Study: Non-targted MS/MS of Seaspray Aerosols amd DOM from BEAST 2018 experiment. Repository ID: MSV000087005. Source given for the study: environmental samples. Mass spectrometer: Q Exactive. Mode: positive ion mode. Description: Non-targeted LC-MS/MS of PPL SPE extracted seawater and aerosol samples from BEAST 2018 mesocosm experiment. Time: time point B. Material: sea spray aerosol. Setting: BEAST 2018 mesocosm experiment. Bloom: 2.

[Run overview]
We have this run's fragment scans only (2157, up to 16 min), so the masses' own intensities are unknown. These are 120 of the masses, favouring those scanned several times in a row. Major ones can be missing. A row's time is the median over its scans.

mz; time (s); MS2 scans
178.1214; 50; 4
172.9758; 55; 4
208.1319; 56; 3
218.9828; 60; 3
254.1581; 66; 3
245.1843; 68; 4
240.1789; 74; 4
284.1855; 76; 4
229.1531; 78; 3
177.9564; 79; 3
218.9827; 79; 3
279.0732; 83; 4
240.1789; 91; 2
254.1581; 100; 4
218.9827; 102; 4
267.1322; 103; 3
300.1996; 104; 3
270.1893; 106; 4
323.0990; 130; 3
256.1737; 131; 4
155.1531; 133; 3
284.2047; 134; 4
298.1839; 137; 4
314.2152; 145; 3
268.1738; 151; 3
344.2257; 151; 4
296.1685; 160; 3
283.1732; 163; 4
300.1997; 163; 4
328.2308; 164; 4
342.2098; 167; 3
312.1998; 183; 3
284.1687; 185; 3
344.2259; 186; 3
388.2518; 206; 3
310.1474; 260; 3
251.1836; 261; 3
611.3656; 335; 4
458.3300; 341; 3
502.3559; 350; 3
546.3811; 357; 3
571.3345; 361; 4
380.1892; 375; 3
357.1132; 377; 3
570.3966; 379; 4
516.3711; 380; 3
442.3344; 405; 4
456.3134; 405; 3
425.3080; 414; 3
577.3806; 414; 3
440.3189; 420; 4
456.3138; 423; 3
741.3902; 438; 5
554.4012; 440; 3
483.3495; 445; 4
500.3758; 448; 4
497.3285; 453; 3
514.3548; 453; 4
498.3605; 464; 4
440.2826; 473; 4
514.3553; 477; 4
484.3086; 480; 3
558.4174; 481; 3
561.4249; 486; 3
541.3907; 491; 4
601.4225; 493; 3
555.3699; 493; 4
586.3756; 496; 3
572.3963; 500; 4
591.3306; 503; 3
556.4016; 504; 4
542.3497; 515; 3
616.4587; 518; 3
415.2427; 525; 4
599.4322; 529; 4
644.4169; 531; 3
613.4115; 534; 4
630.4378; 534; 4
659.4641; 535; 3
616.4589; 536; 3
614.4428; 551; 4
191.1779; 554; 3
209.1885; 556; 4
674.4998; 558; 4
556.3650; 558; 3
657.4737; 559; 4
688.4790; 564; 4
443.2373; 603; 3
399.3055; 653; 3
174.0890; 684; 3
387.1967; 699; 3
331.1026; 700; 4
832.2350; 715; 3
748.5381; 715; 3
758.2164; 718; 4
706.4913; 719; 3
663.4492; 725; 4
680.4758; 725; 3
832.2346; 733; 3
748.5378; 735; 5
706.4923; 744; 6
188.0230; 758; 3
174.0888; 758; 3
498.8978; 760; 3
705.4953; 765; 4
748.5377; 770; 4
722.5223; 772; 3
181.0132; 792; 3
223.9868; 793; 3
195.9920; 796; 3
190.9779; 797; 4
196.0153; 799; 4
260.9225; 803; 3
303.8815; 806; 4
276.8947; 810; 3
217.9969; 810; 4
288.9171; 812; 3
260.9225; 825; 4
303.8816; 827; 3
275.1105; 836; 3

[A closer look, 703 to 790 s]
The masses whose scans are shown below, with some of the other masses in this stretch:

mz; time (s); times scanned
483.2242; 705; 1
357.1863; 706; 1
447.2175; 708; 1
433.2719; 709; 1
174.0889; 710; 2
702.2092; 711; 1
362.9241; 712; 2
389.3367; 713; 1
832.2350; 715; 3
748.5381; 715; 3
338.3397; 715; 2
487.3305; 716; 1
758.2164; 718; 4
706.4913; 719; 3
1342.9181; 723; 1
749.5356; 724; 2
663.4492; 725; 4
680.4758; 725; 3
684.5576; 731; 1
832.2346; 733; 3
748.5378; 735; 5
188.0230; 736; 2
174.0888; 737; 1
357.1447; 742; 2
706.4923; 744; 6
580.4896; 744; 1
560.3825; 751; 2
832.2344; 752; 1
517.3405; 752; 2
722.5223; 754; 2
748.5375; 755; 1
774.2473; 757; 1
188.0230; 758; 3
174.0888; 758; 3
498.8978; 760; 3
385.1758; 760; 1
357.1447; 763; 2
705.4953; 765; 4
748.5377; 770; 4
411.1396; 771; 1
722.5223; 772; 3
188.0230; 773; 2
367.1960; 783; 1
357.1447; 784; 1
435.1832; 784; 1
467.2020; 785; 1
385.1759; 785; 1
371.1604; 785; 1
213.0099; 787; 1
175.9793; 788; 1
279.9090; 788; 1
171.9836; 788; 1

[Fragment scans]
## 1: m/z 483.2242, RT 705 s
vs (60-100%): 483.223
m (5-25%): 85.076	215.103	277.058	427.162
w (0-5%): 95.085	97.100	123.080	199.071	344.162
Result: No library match. No confident formula. Mass differences fit C4H8 to 427.162. Small ions: 123.080 C8H11O+, 97.100 C7H13+, 95.085 C7H11+, 85.076 C4H9N2+.

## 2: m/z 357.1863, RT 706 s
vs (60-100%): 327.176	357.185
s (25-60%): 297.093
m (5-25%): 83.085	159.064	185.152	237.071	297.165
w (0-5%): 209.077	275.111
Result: Best ion formula, uncertain: C16H30NaO7+. Confidence 0.62.
Peaks:
357.185: C16H30NaO7+ (precursor)
327.176: C15H28NaO6+ (CH2O lost)
297.165: C14H26NaO5+ (C2H4O2 lost)
209.077: C9H14NaO4+
185.152: C11H21O2+
159.064: C7H11O4+
83.085: C6H11+

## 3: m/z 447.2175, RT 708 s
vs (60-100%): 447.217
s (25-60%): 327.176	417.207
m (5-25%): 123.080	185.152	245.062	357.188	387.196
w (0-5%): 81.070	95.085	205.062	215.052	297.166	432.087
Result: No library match. Formula candidates: C19H36NaO10+ 0.18. Mass differences fit CH2O to 417.207, C2H4O2 to 387.196. Small ions: 123.080 C8H11O+, 95.085 C7H11+, 81.070 C6H9+.

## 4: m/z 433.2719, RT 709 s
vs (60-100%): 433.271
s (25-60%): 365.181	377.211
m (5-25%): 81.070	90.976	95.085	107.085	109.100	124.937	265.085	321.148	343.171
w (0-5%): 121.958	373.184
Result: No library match. No confident formula. Small ions: 109.100 C8H13+, 107.085 C8H11+, 95.085 C7H11+.

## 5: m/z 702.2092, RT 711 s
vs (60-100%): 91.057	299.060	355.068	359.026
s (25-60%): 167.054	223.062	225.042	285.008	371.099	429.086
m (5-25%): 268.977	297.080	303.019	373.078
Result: Reads as siloxane background ion. Confidence 0.95.

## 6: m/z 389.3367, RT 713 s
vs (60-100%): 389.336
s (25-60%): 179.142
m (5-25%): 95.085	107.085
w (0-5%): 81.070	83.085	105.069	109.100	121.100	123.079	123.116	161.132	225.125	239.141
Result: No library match. No confident formula. Small ions: 161.132 C12H17+, 123.116 C9H15+, 123.079 C8H11O+, 121.100 C9H13+, 109.100 C8H13+, 107.085 C8H11+, 105.069 C8H9+, 95.085 C7H11+, 83.085 C6H11+, 81.070 C6H9+.

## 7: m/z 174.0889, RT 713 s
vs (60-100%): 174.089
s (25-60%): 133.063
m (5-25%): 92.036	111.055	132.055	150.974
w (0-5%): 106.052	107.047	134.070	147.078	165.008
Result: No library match. No confident formula. Small ions: 134.070 C7H8N3+, 132.055 C7H6N3+.

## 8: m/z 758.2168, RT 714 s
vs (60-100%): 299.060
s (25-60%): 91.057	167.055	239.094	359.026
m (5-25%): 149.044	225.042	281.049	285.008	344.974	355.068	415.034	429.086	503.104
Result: Reads as siloxane background ion. Confidence 0.95.

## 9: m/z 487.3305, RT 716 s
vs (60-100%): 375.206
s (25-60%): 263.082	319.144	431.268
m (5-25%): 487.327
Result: Ion C30H48O3P+, likely [M+H]+ of C30H47O3P; structure open. Confidence 0.98. Class: Benzene and substituted derivatives.
Possible structures for C30H47O3P [M+H]+ (probability):
CCP(=O)(Oc1ccc(C(C)(C)C)cc1C(C)(C)C)Oc1ccc(C(C)(C)C)cc1C(C)(C)C (in silico) 8%
bis(2,4-ditert-butyl-6-methylphenyl) hydrogen phosphite, Cc1cc(C(C)(C)C)cc(C(C)(C)C)c1OP(O)Oc1c(C)cc(C(C)(C)C)cc1C(C)(C)C 6%
bis(2,4-ditert-butylphenyl) ethyl phosphite, CCOP(Oc1ccc(C(C)(C)C)cc1C(C)(C)C)Oc1ccc(C(C)(C)C)cc1C(C)(C)C 4%
bis(2,6-ditert-butyl-4-methylphenyl) hydrogen phosphite, Cc1cc(C(C)(C)C)c(OP(O)Oc2c(C(C)(C)C)cc(C)cc2C(C)(C)C)c(C(C)(C)C)c1 4%
none of these 78%
Peaks:
487.327: C30H48O3P+ (precursor)
431.268: C26H40O3P+ (C4H8 lost)
375.206: C22H32O3P+
319.144: C18H24O3P+
263.082: C14H16O3P+

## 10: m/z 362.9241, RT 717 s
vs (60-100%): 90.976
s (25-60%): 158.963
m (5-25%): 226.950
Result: Reads as salt cluster ion. Confidence 0.94.

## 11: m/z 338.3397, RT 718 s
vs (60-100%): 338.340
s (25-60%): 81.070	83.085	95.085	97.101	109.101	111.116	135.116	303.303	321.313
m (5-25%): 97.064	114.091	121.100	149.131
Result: Ion C22H44NO+, likely [M+H]+ of C22H43NO; structure open. Confidence 0.98. Class: Fatty Acyls.
Peaks:
338.340: C22H44NO+ (precursor)
321.313: C22H41O+ (NH3 lost)
303.303: C22H39+ (H2O + NH3 lost)
149.131: C11H17+
135.116: C10H15+
121.100: C9H13+
114.091: C6H12NO+
111.116: C8H15+
109.101: C8H13+
97.101: C7H13+
97.064: C6H9O+
95.085: C7H11+
83.085: C6H11+
81.070: C6H9+

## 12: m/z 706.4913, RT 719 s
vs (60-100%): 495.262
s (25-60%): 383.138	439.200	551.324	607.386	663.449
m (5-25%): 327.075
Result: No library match. Formula candidates: C44H69NO4P+ 0.15.

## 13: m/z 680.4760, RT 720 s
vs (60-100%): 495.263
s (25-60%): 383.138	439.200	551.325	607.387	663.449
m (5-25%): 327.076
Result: [M+NH4]+ of C42H63O4P, probably Tris(2,4-di-tert-butylphenyl)phosphate, CC(C)(C)c1ccc(OP(=O)(Oc2ccc(C(C)(C)C)cc2C(C)(C)C)Oc2ccc(C(C)(C)C)cc2C(C)(C)C)c(C(C)(C)C)c1. Confidence 0.84. Class: Organic phosphoric acids and derivatives.
Possible structures for C42H63O4P [M+NH4]+ (probability):
Tris(2,4-di-tert-butylphenyl)phosphate, CC(C)(C)c1ccc(OP(=O)(Oc2ccc(C(C)(C)C)cc2C(C)(C)C)Oc2ccc(C(C)(C)C)cc2C(C)(C)C)c(C(C)(C)C)c1 84%
none of these 16%
Peaks:
663.449: C42H64O4P+ (NH3 lost)
607.387: C38H56O4P+ (C4H11N lost)
551.325: C34H48O4P+
495.263: C30H40O4P+
439.200: C26H32O4P+
383.138: C22H24O4P+
327.076: C18H16O4P+

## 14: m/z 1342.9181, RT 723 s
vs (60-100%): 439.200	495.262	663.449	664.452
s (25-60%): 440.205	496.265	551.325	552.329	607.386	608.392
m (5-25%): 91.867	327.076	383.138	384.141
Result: Comes out with scan 13, and together they fit one molecule, C42H63O4P, as [M+NH4]+ there and [2M+NH4]+ here. The ion is then C84H130NO8P2+.

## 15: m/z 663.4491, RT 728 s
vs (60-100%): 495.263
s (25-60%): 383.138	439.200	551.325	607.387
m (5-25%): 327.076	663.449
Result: Appears at about the same time as scan 13, and together they fit one molecule, C42H63O4P, as [M+NH4]+ there and [M+H]+ here. [M+H]+ of Tris(2,4-di-tert-butylphenyl)phosphate (C42H63O4P); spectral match. CC(C)(C)c1ccc(OP(=O)(Oc2ccc(C(C)(C)C)cc2C(C)(C)C)Oc2ccc(C(C)(C)C)cc2C(C)(C)C)c(C(C)(C)C)c1. (Organic acids and derivatives > Organic phosphoric acids and derivatives).
Peaks:
663.449: C42H64O4P+ (precursor)
607.387: C38H56O4P+ (C4H8 lost)
551.325: C34H48O4P+
495.263: C30H40O4P+
439.200: C26H32O4P+
383.138: C22H24O4P+

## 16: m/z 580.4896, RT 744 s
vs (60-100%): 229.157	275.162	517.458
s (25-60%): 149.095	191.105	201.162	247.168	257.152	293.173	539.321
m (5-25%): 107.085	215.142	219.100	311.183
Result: Ion C35H66NO5+, likely [M+NH4]+ of C35H62O5; structure open. Confidence 0.98.
Peaks:
517.458: C34H61O3+ (CH5NO2 lost)
311.183: C17H27O5+
293.173: C17H25O4+
275.162: C17H23O3+
257.152: C17H21O2+
247.168: C16H23O2+
229.157: C16H21O+
219.100: C13H15O3+
215.142: C15H19O+
201.162: C15H21+
191.105: C12H15O2+
149.095: C10H13O+
107.085: C8H11+

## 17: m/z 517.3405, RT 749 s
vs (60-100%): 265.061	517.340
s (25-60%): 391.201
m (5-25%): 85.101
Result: Best ion formula, uncertain: C31H50O4P+. Confidence 0.88. Class: Organic phosphoric acids and derivatives.
Peaks:
517.340: C31H50O4P+ (precursor)
391.201: C22H32O4P+
265.061: C13H14O4P+
85.101: C6H13+

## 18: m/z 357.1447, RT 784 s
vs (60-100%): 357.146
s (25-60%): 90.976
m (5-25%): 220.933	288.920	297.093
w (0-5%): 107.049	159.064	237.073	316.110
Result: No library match. No confident formula. Small ions: 159.064 C7H11O4+, 107.049 C7H7O+.

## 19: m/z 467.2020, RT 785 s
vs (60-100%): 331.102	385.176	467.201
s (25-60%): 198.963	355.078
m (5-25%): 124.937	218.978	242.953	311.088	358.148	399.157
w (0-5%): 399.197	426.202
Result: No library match. Formula candidates: C19H35N2O9S+ 0.11.

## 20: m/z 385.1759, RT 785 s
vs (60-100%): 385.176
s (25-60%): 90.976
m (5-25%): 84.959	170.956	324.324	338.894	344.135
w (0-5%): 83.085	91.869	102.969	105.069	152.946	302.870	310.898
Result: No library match. No confident formula. Small ions: 105.069 C8H9+, 83.085 C6H11+.

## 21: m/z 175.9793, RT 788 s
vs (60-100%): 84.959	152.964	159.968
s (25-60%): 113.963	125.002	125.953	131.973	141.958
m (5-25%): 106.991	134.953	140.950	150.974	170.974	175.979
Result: Reads as inorganic or metal-containing ion. Confidence 0.80.

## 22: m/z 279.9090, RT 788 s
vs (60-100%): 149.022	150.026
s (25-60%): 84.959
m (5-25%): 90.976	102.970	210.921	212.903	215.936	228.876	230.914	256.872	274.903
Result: Reads as inorganic or metal-containing ion. Confidence 0.65.

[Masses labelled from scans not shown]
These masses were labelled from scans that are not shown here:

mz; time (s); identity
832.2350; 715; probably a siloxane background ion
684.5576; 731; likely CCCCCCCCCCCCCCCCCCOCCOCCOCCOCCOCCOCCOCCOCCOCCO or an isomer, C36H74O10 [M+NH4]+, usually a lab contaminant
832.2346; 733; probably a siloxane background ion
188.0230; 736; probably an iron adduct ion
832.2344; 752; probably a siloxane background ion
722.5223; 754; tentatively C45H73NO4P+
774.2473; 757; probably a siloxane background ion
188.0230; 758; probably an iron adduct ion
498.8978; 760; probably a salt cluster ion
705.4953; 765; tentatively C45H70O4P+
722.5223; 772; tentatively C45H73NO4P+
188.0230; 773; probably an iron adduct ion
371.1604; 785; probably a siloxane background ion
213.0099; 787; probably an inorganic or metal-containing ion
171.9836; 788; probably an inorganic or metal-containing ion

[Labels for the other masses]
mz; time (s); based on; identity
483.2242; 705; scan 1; unlabelled
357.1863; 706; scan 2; tentatively C16H30NaO7+
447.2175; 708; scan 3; unlabelled
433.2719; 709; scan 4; unlabelled
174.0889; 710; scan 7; unlabelled
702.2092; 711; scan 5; probably a siloxane background ion
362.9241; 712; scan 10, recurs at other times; probably a salt cluster ion (perhaps background, or a peak's tail)
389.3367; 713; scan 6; unlabelled
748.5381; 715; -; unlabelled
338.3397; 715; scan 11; probably C22H43NO [M+H]+
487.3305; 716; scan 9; probably C30H47O3P [M+H]+
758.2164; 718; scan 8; probably a siloxane background ion
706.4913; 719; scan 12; unlabelled
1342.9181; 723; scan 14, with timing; probably [2M+NH4]+ of the molecule that gives 663.4492 (putatively Tris(2,4-di-tert-butylphenyl)phosphate), usually a lab contaminant
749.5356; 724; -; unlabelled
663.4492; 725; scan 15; putatively Tris(2,4-di-tert-butylphenyl)phosphate, C42H63O4P [M+H]+, usually a lab contaminant
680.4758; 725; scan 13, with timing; probably [M+NH4]+ of the molecule that gives 663.4492 (putatively Tris(2,4-di-tert-butylphenyl)phosphate), usually a lab contaminant
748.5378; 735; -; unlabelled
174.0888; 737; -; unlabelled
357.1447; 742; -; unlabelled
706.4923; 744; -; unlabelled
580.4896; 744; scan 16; probably C35H62O5 [M+NH4]+
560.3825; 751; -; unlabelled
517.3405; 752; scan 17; tentatively C31H50O4P+
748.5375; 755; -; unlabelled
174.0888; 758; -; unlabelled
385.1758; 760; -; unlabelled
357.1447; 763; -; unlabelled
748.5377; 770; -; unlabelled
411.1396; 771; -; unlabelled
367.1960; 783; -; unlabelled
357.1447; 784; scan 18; unlabelled
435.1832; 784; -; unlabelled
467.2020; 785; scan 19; unlabelled
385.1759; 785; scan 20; unlabelled
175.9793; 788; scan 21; probably an inorganic or metal-containing ion
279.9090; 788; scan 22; probably an inorganic or metal-containing ion

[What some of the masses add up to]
- At 725 s, 3 masses probably come from one molecule, putatively Tris(2,4-di-tert-butylphenyl)phosphate (C42H63O4P), usually a lab contaminant: 663.4492 [M+H]+, 680.4758 [M+NH4]+ and 1342.9181 [2M+NH4]+.